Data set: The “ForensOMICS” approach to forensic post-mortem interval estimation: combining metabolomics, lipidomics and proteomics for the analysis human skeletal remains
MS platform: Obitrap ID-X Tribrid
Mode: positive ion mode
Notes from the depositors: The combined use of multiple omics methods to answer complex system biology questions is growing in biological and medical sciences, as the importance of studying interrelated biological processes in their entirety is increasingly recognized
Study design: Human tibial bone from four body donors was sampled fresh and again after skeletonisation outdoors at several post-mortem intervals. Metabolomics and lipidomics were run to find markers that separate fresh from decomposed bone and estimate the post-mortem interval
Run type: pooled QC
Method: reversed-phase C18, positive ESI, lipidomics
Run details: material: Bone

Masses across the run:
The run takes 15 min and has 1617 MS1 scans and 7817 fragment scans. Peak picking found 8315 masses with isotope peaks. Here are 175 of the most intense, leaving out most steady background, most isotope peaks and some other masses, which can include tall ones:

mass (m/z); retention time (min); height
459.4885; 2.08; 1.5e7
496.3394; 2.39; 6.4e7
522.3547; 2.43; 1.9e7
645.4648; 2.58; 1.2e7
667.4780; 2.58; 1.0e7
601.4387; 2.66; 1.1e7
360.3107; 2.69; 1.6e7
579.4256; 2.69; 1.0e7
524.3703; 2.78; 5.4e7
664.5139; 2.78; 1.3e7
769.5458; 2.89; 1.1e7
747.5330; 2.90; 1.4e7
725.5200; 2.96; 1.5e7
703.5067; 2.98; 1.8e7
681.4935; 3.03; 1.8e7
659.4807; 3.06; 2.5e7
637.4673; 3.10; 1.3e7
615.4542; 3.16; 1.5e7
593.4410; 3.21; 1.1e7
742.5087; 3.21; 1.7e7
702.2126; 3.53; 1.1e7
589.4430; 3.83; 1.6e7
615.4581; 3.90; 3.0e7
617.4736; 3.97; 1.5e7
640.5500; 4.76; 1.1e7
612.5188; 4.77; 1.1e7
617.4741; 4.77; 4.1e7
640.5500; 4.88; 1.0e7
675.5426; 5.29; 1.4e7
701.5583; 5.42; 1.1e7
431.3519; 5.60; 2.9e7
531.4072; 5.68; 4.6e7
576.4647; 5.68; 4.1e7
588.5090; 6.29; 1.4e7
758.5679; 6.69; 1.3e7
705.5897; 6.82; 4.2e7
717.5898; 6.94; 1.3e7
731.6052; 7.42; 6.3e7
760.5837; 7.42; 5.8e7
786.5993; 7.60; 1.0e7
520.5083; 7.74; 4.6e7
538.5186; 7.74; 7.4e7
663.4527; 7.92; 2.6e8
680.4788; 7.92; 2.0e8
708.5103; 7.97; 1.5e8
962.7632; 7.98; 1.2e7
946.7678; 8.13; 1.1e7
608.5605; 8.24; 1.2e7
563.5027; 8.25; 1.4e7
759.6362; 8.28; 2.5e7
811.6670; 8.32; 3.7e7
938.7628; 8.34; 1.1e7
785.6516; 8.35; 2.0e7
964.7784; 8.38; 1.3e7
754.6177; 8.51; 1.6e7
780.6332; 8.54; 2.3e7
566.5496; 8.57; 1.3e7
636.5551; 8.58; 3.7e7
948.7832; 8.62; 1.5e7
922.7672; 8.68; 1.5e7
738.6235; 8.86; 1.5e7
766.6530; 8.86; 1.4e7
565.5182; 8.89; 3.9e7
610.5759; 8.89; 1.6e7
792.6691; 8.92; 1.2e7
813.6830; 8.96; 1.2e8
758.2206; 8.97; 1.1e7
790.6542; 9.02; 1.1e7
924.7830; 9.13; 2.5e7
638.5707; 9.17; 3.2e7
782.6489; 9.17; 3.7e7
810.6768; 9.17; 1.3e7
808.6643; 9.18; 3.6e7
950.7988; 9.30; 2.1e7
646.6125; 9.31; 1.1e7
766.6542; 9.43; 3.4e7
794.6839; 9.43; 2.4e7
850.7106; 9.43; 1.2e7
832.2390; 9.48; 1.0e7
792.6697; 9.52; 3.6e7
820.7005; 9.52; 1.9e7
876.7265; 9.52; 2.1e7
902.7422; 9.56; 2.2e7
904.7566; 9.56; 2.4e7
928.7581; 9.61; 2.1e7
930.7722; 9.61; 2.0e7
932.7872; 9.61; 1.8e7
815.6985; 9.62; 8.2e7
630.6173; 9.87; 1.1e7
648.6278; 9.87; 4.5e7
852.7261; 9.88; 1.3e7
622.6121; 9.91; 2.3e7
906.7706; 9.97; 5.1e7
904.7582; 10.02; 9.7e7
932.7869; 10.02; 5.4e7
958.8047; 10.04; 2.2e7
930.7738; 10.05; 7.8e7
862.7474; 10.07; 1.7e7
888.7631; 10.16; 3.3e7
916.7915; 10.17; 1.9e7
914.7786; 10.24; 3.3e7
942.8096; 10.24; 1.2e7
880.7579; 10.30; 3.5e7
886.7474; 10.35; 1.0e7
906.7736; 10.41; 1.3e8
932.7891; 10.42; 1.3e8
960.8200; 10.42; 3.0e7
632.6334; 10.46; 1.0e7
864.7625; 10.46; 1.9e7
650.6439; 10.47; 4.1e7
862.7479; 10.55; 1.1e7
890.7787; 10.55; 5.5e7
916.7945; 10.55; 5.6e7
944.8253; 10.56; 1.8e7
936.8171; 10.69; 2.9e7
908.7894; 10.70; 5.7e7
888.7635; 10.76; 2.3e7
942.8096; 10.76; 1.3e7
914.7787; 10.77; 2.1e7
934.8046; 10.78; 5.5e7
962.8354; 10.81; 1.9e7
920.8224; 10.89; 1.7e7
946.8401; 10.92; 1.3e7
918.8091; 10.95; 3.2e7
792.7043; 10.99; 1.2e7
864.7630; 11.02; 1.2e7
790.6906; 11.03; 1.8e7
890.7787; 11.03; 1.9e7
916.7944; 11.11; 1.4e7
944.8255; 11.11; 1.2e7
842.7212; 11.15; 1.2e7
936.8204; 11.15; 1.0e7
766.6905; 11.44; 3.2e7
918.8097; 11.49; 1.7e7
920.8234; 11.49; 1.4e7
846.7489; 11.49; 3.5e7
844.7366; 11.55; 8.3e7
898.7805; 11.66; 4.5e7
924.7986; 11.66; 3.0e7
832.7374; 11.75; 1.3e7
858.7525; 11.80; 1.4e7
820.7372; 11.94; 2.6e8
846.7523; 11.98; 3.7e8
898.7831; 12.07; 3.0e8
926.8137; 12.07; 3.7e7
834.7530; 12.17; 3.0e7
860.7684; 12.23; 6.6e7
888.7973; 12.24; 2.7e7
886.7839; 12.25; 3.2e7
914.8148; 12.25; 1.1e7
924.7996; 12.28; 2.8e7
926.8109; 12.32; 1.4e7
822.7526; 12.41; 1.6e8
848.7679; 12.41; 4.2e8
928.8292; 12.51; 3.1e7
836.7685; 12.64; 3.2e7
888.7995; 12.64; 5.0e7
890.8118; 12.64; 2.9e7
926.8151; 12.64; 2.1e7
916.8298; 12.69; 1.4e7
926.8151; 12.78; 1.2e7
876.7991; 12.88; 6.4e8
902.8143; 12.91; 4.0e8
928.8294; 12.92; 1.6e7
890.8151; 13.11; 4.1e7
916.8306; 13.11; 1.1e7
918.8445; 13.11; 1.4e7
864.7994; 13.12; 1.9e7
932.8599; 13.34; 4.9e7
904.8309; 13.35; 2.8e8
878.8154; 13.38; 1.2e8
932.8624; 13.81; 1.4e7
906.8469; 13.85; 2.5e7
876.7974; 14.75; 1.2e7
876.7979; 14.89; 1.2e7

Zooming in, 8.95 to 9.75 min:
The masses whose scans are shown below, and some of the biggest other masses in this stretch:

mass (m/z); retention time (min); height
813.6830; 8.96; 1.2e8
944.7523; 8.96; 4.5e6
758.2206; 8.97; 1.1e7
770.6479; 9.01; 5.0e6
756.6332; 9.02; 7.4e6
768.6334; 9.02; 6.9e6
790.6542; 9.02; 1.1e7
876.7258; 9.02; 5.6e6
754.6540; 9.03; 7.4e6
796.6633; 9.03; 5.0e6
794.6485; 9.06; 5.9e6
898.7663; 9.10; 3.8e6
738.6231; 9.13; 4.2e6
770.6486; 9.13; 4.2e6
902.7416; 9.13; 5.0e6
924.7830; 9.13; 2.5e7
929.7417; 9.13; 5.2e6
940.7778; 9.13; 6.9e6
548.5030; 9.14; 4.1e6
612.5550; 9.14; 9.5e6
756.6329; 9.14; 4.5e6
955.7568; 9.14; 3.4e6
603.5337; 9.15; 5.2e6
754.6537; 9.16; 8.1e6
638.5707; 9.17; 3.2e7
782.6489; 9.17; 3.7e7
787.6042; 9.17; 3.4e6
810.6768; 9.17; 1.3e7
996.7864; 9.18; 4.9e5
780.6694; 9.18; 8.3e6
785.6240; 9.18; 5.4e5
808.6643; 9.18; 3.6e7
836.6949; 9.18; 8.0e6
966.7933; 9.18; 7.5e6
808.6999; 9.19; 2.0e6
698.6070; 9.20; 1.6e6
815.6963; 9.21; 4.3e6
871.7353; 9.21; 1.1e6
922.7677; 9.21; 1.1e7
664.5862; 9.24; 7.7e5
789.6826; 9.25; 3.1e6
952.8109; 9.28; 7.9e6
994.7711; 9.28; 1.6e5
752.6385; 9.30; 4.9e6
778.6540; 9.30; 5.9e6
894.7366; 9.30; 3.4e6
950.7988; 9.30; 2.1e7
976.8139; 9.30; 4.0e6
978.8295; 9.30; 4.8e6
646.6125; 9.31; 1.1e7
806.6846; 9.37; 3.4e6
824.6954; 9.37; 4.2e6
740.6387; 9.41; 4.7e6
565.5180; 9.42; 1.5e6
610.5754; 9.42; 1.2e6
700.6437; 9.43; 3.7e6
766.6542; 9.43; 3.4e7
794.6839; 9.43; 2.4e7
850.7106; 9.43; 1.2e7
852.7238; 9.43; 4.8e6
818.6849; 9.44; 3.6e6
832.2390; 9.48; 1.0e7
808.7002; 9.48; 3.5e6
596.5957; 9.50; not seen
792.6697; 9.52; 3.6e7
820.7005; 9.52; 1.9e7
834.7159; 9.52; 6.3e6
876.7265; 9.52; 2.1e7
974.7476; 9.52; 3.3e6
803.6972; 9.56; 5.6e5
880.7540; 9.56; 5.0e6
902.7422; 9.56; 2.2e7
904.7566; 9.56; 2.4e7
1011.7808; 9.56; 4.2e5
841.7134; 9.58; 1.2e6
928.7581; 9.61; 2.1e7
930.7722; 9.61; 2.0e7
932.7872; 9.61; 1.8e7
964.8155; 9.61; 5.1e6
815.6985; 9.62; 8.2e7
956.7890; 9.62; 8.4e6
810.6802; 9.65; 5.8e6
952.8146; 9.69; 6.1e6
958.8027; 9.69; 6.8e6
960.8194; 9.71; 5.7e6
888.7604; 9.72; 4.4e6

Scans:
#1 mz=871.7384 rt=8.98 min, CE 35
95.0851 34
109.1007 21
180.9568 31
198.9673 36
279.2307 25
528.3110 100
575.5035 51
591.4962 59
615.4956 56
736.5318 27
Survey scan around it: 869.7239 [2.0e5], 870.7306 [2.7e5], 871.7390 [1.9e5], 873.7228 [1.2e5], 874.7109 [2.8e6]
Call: Small ions: 109.1007 C8H13+, 95.0851 C7H11+.

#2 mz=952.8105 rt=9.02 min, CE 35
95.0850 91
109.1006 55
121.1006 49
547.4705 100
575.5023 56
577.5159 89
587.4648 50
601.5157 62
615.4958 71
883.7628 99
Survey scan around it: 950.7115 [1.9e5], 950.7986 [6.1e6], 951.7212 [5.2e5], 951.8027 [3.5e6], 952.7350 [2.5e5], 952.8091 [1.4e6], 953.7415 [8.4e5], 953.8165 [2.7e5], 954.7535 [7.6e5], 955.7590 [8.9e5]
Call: Small ions: 121.1006 C9H13+, 109.1006 C8H13+, 95.0850 C7H11+.

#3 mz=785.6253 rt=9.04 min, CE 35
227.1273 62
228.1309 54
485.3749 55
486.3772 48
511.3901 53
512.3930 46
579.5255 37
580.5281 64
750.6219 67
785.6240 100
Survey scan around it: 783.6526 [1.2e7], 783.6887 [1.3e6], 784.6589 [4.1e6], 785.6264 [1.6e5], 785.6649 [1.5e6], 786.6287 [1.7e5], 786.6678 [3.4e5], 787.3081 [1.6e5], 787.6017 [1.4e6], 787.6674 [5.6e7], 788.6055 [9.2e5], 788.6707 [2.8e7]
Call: Tentative composition C47H86NaO7+. Another ion of the same compound would help confirm this. Much of the strong signal is not assigned to this ion. The spectrum may be mixed.

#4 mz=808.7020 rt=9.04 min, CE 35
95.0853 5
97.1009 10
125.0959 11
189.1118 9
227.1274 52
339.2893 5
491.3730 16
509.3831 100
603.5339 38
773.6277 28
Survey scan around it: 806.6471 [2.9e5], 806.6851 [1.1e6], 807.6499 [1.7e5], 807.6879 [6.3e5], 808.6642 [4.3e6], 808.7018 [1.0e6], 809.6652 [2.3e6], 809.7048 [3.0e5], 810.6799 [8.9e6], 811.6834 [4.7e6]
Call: Tentative composition C49H94NO7+. The spectrum may be mixed.
Peaks:
- 603.5339 C39H71O4+
- 509.3831 C30H53O6+
- 339.2893 C21H39O3+
- 227.1274 C12H19O4+
- 189.1118 C9H17O4+
- 125.0959 C8H13O+
- 97.1009 C7H13+
- 95.0853 C7H11+

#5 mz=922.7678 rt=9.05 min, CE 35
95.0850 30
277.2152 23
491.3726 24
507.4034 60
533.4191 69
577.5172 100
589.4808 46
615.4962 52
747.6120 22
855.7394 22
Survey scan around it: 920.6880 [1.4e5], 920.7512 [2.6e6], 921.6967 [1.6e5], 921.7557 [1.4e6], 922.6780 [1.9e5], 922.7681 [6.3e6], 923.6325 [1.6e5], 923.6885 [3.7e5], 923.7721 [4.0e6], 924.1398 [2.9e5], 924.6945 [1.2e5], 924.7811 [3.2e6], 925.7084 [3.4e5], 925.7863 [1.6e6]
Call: Likely formula C55H100O9 ([M+NH4]+, ion C55H104NO9+).
Peaks:
- 747.6120 C46H83O7+ (C9H21NO2 lost)
- 589.4808 C37H65O5+
- 577.5172 C37H69O4+
- 533.4191 C33H57O5+
- 507.4034 C31H55O5+
- 491.3726 C30H51O5+
- 277.2152 C18H29O2+
- 95.0850 C7H11+

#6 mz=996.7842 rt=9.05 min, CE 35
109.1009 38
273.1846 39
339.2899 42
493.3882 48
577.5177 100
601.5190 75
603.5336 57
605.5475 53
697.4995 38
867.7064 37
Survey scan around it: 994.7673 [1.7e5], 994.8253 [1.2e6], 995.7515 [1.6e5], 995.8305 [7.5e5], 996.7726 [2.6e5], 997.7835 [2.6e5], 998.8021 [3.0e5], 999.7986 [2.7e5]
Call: Small ions: 109.1009 C8H13+.

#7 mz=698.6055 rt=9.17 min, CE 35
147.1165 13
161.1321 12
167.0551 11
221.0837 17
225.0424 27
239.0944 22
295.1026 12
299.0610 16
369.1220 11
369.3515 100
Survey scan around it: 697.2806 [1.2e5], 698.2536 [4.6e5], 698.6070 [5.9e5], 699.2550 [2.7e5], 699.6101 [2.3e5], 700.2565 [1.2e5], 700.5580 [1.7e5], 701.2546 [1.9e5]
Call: Likely formula C45H76O4 ([M+NH4]+, ion C45H80NO4+). Likely class: Steroids and steroid derivatives.
Peaks:
- 369.3515 C27H45+
- 161.1321 C12H17+
- 147.1165 C11H15+

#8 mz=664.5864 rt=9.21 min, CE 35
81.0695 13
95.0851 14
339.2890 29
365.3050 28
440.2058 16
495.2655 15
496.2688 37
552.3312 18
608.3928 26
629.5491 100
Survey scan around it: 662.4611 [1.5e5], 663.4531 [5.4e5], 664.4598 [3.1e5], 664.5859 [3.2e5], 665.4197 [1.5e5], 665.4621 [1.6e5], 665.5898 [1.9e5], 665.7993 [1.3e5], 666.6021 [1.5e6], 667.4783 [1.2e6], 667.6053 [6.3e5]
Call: diacylglycerol; DG 38:3; C41H74O5; [M+NH4]+.
Peaks:
- 629.5491 C41H73O4+ (H2O + NH3 lost)
- 365.3050 C23H41O3+
- 339.2890 C21H39O3+
- 95.0851 C7H11+
- 81.0695 C6H9+

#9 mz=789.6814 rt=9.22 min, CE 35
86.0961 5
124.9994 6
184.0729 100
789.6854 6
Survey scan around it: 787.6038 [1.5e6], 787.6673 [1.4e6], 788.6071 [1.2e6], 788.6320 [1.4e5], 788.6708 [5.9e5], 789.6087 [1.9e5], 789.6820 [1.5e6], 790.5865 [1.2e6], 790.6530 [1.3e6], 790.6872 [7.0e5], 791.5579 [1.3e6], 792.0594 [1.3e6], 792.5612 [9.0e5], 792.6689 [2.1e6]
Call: Likely formula C45H93N2O6P ([M+H]+, ion C45H94N2O6P+).
Peaks:
- 789.6854 C45H94N2O6P+ (precursor)
- 184.0729 C5H15NO4P+
- 124.9994 C2H6O4P+
- 86.0961 C5H12N+

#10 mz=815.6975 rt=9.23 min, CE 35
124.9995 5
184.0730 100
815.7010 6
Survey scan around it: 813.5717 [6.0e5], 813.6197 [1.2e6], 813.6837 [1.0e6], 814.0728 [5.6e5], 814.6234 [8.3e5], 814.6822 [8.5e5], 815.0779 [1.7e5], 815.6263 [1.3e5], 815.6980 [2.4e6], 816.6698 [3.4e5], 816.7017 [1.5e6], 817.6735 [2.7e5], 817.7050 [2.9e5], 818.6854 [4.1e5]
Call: Likely formula C47H95N2O6P ([M+H]+, ion C47H96N2O6P+).
Peaks:
- 815.7010 C47H96N2O6P+ (precursor)
- 184.0730 C5H15NO4P+
- 124.9995 C2H6O4P+

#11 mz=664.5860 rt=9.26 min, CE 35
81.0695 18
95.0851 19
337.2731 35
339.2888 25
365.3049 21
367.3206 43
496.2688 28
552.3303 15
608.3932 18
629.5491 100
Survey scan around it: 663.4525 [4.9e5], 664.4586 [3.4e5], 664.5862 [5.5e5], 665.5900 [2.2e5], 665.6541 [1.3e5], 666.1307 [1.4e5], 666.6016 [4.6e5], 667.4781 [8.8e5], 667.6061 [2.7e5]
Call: [M+NH4]+ of DG 38:3, C41H74O5 (rule-based lipid annotation).
Peaks:
- 629.5491 C41H73O4+ (H2O + NH3 lost)
- 367.3206 C23H43O3+
- 365.3049 C23H41O3+
- 339.2888 C21H39O3+
- 337.2731 C21H37O3+
- 95.0851 C7H11+
- 81.0695 C6H9+

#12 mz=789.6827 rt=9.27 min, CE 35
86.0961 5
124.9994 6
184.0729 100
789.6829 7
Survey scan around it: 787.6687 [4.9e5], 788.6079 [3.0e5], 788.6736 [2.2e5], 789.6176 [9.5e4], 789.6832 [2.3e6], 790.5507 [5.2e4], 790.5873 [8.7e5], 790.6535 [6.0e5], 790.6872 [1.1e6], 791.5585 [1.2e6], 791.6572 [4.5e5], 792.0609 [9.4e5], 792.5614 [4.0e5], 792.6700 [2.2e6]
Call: Likely formula C45H93N2O6P ([M+H]+, ion C45H94N2O6P+).
Peaks:
- 789.6829 C45H94N2O6P+ (precursor)
- 184.0729 C5H15NO4P+
- 124.9994 C2H6O4P+
- 86.0961 C5H12N+

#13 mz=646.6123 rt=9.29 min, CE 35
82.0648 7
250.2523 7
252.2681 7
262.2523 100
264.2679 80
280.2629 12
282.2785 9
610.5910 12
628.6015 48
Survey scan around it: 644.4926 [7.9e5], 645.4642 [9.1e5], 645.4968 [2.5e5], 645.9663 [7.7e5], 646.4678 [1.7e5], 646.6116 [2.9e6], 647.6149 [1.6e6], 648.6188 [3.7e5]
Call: Cer 42:3;O2, C42H79NO3, [M+H]+; ceramide by its class-specific fragments.
Peaks:
- 628.6015 C42H78NO2+ (H2O lost)
- 610.5910 C42H76NO+ (2 H2O lost)
- 282.2785 C18H36NO+
- 280.2629 C18H34NO+
- 264.2679 C18H34N+
- 262.2523 C18H32N+
- 252.2681 C17H34N+
- 250.2523 C17H32N+
- 82.0648 C5H8N+

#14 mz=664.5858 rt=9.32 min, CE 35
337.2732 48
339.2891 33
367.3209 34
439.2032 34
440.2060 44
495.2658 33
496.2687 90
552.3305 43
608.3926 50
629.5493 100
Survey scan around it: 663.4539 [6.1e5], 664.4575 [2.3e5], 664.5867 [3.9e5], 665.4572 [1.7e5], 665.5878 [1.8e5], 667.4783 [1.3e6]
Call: diacylglycerol; DG 38:3; C41H74O5; [M+NH4]+.
Peaks:
- 629.5493 C41H73O4+ (H2O + NH3 lost)
- 367.3209 C23H43O3+
- 339.2891 C21H39O3+
- 337.2732 C21H37O3+

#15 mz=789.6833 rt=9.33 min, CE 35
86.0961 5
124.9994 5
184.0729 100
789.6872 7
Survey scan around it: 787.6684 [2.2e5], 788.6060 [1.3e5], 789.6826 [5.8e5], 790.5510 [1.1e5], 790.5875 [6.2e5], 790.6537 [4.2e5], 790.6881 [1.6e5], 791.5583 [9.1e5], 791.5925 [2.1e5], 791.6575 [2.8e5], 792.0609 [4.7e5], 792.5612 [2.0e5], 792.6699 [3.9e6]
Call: [M+H]+ of SM 40:0;O2, C45H93N2O6P (rule-based lipid annotation).
Peaks:
- 789.6872 C45H94N2O6P+ (precursor)
- 184.0729 C5H15NO4P+
- 124.9994 C2H6O4P+
- 86.0961 C5H12N+

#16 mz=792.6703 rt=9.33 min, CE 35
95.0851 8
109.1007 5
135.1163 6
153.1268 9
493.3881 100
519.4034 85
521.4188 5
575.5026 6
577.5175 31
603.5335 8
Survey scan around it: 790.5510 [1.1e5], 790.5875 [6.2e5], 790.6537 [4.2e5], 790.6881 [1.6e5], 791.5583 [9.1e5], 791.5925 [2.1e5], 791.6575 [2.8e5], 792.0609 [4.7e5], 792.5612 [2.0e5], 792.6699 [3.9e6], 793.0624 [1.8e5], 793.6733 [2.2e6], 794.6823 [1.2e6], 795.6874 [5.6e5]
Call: Tentative composition C48H90NO7+.
Peaks:
- 603.5335 C39H71O4+ (C9H19NO3 lost)
- 577.5175 C37H69O4+
- 575.5026 C37H67O4+
- 521.4188 C32H57O5+
- 519.4034 C32H55O5+
- 493.3881 C30H53O5+
- 153.1268 C10H17O+
- 135.1163 C10H15+
- 109.1007 C8H13+
- 95.0851 C7H11+

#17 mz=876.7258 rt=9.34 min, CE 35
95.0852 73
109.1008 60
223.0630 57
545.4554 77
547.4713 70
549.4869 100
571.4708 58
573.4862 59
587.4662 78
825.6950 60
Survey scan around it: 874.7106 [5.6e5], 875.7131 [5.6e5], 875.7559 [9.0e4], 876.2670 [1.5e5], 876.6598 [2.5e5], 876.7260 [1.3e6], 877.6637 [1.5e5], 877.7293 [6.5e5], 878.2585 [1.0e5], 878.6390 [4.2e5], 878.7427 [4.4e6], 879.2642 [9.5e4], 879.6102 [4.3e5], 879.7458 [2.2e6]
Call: Composition C53H98NO8+; not identified further.
Peaks:
- 587.4662 C37H63O5+
- 573.4862 C37H65O4+
- 571.4708 C37H63O4+
- 549.4869 C35H65O4+
- 547.4713 C35H63O4+
- 545.4554 C35H61O4+
- 223.0630 C14H9NO2+•
- 109.1008 C8H13+
- 95.0852 C7H11+

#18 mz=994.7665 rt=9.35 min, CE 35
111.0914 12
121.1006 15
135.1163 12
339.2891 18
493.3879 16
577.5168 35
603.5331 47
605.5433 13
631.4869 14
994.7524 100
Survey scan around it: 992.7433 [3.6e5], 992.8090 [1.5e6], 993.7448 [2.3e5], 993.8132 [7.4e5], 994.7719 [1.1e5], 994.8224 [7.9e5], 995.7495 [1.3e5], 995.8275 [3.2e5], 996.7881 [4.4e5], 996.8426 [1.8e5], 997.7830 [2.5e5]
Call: Small ions: 135.1163 C10H15+, 121.1006 C9H13+, 111.0914 C6H11N2+. The spectrum may be mixed.

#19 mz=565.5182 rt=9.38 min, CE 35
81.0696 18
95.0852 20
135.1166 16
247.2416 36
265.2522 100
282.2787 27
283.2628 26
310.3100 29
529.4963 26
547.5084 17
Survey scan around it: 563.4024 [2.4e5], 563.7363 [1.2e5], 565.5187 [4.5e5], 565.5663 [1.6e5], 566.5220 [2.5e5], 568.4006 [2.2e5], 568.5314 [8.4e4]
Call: Tentative composition C36H69O4+. Likely class: Fatty Acyls.
Peaks:
- 547.5084 C36H67O3+ (H2O lost)
- 529.4963 C36H65O2+ (2 H2O lost)
- 283.2628 C18H35O2+
- 265.2522 C18H33O+
- 247.2416 C18H31+
- 135.1166 C10H15+
- 95.0852 C7H11+
- 81.0696 C6H9+

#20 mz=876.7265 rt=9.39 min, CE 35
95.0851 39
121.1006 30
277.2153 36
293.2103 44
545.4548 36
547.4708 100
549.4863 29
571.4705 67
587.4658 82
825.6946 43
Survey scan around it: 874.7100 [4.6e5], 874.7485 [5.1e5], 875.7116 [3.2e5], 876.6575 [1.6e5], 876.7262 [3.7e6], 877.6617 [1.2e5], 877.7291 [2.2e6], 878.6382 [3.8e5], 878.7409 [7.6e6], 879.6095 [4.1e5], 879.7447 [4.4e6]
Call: Tentative composition C53H98NO8+.
Peaks:
- 587.4658 C37H63O5+
- 571.4705 C37H63O4+
- 549.4863 C35H65O4+
- 547.4708 C35H63O4+
- 545.4548 C35H61O4+
- 293.2103 C18H29O3+
- 277.2153 C18H29O2+
- 121.1006 C9H13+
- 95.0851 C7H11+

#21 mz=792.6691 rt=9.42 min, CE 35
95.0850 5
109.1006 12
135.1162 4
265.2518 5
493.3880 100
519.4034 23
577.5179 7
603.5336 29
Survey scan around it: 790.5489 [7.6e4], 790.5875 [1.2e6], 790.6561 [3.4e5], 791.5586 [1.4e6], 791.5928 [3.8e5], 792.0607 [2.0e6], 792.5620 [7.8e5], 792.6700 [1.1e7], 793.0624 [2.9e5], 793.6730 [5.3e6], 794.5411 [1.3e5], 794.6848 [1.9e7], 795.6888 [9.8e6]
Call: Tentative composition C48H90NO7+.
Peaks:
- 603.5336 C39H71O4+ (C9H19NO3 lost)
- 577.5179 C37H69O4+
- 519.4034 C32H55O5+
- 493.3880 C30H53O5+
- 265.2518 C18H33O+
- 135.1162 C10H15+
- 109.1006 C8H13+
- 95.0850 C7H11+

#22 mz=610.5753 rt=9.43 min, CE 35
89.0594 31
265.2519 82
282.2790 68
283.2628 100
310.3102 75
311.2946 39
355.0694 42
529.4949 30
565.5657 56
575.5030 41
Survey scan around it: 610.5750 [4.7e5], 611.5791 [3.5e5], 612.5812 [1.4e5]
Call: Composition C38H76NO4+; not identified further.
Peaks:
- 529.4949 C36H65O2+
- 311.2946 C20H39O2+
- 310.3102 C20H40NO+
- 283.2628 C18H35O2+
- 282.2790 C18H36NO+
- 265.2519 C18H33O+

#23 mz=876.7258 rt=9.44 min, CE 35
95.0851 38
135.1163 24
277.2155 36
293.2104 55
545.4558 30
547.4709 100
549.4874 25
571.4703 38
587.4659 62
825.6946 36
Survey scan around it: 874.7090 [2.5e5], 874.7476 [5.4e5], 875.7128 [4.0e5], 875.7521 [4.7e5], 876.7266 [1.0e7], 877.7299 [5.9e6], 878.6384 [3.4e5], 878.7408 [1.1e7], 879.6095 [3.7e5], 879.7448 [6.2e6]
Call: Tentative composition C53H98NO8+.
Peaks:
- 587.4659 C37H63O5+
- 571.4703 C37H63O4+
- 549.4874 C35H65O4+
- 547.4709 C35H63O4+
- 545.4558 C35H61O4+
- 293.2104 C18H29O3+
- 277.2155 C18H29O2+
- 135.1163 C10H15+
- 95.0851 C7H11+

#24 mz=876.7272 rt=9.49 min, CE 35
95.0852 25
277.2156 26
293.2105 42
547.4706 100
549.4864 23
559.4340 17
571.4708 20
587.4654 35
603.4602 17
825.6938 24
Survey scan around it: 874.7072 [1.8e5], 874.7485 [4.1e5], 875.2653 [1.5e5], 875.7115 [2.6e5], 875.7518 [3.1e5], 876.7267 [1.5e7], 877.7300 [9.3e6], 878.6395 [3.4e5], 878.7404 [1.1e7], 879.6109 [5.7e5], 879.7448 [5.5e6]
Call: Tentative composition C53H98NO8+.
Peaks:
- 603.4602 C37H63O6+
- 587.4654 C37H63O5+
- 571.4708 C37H63O4+
- 559.4340 C35H59O5+
- 549.4864 C35H65O4+
- 547.4706 C35H63O4+
- 293.2105 C18H29O3+
- 277.2156 C18H29O2+
- 95.0852 C7H11+

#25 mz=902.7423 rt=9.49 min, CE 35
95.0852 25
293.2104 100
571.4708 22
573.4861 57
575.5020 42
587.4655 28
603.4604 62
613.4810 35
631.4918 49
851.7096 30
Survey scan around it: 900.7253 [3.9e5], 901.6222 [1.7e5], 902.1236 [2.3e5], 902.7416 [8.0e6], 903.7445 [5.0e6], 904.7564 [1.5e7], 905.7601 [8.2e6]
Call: Likely formula C55H96O8 ([M+NH4]+, ion C55H100NO8+).
Peaks:
- 631.4918 C39H67O6+
- 613.4810 C39H65O5+
- 603.4604 C37H63O6+
- 587.4655 C37H63O5+
- 575.5020 C37H67O4+
- 573.4861 C37H65O4+
- 571.4708 C37H63O4+
- 293.2104 C18H29O3+
- 95.0852 C7H11+

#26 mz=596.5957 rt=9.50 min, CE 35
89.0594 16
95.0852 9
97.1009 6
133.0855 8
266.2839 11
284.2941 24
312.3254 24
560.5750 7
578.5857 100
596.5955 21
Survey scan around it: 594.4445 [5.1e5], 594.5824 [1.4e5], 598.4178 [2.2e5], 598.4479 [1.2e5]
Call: C38H77NO3, [M+H]+: Cer 38:0;O2 or an isomer (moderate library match).
Peaks:
- 596.5955 C38H78NO3+ (precursor)
- 578.5857 C38H76NO2+ (H2O lost)
- 560.5750 C38H74NO+ (2 H2O lost)
- 312.3254 C20H42NO+
- 284.2941 C18H38NO+
- 266.2839 C18H36N+
- 97.1009 C7H13+
- 95.0852 C7H11+

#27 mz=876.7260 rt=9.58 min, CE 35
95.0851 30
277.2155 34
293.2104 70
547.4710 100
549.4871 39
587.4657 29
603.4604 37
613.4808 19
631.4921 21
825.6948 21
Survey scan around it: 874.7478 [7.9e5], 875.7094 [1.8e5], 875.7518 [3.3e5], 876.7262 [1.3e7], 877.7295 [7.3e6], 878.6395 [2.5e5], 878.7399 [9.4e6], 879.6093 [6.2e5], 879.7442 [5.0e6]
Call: Tentative composition C53H98NO8+.
Peaks:
- 631.4921 C39H67O6+
- 603.4604 C37H63O6+
- 587.4657 C37H63O5+
- 549.4871 C35H65O4+
- 547.4710 C35H63O4+
- 293.2104 C18H29O3+
- 277.2155 C18H29O2+
- 95.0851 C7H11+

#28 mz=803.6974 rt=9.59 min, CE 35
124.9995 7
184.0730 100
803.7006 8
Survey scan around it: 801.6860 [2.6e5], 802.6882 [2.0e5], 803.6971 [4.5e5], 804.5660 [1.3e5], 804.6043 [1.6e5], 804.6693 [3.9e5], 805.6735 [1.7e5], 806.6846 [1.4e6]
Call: SM 41:0;O2, C46H95N2O6P, [M+H]+; sphingomyelin by its class-specific fragments.
Peaks:
- 803.7006 C46H96N2O6P+ (precursor)
- 184.0730 C5H15NO4P+
- 124.9995 C2H6O4P+

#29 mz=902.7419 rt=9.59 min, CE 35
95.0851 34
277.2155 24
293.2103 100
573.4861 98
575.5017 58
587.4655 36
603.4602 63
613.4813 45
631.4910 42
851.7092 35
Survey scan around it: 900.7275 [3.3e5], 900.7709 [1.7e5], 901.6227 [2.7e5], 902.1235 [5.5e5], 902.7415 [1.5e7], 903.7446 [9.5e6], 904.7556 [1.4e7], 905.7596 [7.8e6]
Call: Likely formula C55H96O8 ([M+NH4]+, ion C55H100NO8+).
Peaks:
- 631.4910 C39H67O6+
- 613.4813 C39H65O5+
- 603.4602 C37H63O6+
- 587.4655 C37H63O5+
- 575.5017 C37H67O4+
- 573.4861 C37H65O4+
- 293.2103 C18H29O3+
- 277.2155 C18H29O2+
- 95.0851 C7H11+

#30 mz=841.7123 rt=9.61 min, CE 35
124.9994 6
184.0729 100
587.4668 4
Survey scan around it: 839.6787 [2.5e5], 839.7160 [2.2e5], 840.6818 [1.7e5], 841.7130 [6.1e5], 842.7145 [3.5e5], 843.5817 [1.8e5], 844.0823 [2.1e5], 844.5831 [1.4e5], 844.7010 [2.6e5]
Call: sphingomyelin; SM 44:2;O2; C49H97N2O6P; [M+H]+.
Peaks:
- 184.0729 C5H15NO4P+
- 124.9994 C2H6O4P+

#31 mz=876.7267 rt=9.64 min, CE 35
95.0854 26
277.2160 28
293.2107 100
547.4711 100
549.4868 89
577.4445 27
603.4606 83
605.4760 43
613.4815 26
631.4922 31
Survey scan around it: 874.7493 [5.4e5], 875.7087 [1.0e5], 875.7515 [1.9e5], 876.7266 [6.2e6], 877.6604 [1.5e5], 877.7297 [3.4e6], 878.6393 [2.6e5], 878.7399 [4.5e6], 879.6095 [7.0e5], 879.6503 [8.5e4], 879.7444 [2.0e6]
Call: Tentative composition C53H98NO8+.
Peaks:
- 631.4922 C39H67O6+
- 605.4760 C37H65O6+
- 603.4606 C37H63O6+
- 577.4445 C35H61O6+
- 549.4868 C35H65O4+
- 547.4711 C35H63O4+
- 293.2107 C18H29O3+
- 277.2160 C18H29O2+
- 95.0854 C7H11+

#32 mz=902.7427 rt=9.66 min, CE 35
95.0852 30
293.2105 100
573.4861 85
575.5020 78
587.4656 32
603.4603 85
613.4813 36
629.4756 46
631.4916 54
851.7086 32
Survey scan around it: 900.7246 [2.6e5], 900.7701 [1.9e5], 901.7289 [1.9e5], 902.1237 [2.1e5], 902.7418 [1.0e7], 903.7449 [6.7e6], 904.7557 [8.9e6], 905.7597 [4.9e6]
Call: Likely formula C55H96O8 ([M+NH4]+, ion C55H100NO8+). Likely class: Glycerolipids.
Peaks:
- 631.4916 C39H67O6+
- 629.4756 C39H65O6+
- 613.4813 C39H65O5+
- 603.4603 C37H63O6+
- 587.4656 C37H63O5+
- 575.5020 C37H67O4+
- 573.4861 C37H65O4+
- 293.2105 C18H29O3+
- 95.0852 C7H11+

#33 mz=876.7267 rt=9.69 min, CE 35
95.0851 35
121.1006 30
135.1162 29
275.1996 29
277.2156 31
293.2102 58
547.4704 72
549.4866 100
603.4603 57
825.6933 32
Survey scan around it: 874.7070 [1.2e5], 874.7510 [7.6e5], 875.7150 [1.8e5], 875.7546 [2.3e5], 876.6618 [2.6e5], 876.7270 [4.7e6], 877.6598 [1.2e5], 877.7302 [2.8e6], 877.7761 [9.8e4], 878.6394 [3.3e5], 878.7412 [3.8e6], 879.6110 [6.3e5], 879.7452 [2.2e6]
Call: Tentative composition C53H98NO8+.
Peaks:
- 603.4603 C37H63O6+
- 549.4866 C35H65O4+
- 547.4704 C35H63O4+
- 293.2102 C18H29O3+
- 277.2156 C18H29O2+
- 275.1996 C18H27O2+
- 135.1162 C10H15+
- 121.1006 C9H13+
- 95.0851 C7H11+

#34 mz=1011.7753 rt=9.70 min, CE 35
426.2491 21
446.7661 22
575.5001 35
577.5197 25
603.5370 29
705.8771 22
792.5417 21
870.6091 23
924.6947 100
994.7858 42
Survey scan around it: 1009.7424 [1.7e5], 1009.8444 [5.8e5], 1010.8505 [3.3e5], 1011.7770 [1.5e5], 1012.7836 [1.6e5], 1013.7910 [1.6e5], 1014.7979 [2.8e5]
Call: Unknown.

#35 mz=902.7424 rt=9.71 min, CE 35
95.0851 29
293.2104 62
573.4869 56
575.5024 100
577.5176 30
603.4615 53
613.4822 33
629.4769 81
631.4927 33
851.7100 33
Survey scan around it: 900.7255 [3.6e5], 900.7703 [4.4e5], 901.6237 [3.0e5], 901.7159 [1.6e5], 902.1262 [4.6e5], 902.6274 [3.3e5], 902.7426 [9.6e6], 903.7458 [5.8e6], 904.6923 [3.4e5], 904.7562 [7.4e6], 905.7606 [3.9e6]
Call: Likely formula C55H96O8 ([M+NH4]+, ion C55H100NO8+).
Peaks:
- 631.4927 C39H67O6+
- 629.4769 C39H65O6+
- 613.4822 C39H65O5+
- 603.4615 C37H63O6+
- 577.5176 C37H69O4+
- 575.5024 C37H67O4+
- 573.4869 C37H65O4+
- 293.2104 C18H29O3+
- 95.0851 C7H11+

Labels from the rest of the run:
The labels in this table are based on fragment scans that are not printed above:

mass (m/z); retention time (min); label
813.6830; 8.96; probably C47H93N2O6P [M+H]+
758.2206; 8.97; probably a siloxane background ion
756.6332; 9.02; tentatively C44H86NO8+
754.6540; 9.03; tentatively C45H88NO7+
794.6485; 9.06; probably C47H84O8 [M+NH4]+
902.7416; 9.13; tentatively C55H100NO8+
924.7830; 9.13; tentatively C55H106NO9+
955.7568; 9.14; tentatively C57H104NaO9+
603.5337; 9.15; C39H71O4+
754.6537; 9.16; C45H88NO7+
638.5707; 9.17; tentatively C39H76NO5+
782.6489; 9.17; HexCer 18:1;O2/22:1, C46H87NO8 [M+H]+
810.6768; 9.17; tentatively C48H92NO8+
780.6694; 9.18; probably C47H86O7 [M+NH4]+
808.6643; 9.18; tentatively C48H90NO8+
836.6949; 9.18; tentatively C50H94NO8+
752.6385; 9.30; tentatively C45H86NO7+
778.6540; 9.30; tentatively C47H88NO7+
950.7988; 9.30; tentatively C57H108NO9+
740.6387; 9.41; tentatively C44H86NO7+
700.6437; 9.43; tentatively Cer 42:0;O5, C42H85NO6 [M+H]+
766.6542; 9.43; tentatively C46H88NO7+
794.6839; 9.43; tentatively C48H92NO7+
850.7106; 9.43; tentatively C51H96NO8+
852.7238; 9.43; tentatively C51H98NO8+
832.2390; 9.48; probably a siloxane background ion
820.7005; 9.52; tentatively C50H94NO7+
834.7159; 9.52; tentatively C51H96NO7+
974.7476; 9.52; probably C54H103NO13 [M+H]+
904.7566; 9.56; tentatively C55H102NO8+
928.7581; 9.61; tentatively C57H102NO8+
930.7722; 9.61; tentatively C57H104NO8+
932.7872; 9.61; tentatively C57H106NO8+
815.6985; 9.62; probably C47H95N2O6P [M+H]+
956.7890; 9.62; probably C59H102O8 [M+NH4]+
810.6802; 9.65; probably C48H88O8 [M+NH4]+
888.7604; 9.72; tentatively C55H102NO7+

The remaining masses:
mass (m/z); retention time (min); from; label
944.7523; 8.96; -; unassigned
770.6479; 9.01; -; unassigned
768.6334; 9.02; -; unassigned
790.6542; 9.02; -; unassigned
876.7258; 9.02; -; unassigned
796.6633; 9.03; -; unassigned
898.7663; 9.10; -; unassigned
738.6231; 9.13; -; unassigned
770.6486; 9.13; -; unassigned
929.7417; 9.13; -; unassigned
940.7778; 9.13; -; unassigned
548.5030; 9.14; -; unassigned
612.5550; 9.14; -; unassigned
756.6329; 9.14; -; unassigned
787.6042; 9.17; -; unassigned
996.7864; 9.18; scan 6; unassigned
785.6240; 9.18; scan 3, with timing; probably [M+Na]+ of the molecule that gives 780.6694 (C47H86O7)
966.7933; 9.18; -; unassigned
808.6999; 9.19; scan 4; tentatively C49H94NO7+ (the spectrum may be mixed)
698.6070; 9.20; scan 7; probably C45H76O4 [M+NH4]+
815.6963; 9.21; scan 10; probably C47H95N2O6P [M+H]+
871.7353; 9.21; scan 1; unassigned
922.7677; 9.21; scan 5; probably C55H100O9 [M+NH4]+
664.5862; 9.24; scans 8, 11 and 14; DG 38:3, C41H74O5 [M+NH4]+
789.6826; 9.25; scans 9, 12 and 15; SM 40:0;O2, C45H93N2O6P [M+H]+
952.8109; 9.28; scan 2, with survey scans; probably an isotope peak of 950.7988
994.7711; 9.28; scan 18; unassigned
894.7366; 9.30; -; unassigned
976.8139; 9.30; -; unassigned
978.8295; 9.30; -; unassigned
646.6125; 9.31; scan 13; Cer 42:3;O2, C42H79NO3 [M+H]+
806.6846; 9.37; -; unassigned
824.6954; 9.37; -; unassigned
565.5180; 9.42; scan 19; tentatively C36H69O4+
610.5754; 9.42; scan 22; C38H76NO4+
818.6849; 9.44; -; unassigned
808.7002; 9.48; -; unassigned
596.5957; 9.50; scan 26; tentatively Cer 38:0;O2 or an isomer, C38H77NO3 [M+H]+ (not in the survey scan, so doubtful)
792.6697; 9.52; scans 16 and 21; tentatively C48H90NO7+
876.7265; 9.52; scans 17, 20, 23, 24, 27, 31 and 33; C53H98NO8+
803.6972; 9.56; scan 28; SM 41:0;O2, C46H95N2O6P [M+H]+
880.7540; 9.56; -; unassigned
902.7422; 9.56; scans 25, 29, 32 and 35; probably C55H96O8 [M+NH4]+
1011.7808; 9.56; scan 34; unassigned
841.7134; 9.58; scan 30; SM 44:2;O2, C49H97N2O6P [M+H]+
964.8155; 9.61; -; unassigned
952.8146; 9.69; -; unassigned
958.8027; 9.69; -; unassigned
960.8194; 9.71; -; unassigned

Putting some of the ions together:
- At 9.18 min, 2 masses probably come from one molecule, C47H86O7: 780.6694 [M+NH4]+ and 785.6240 [M+Na]+.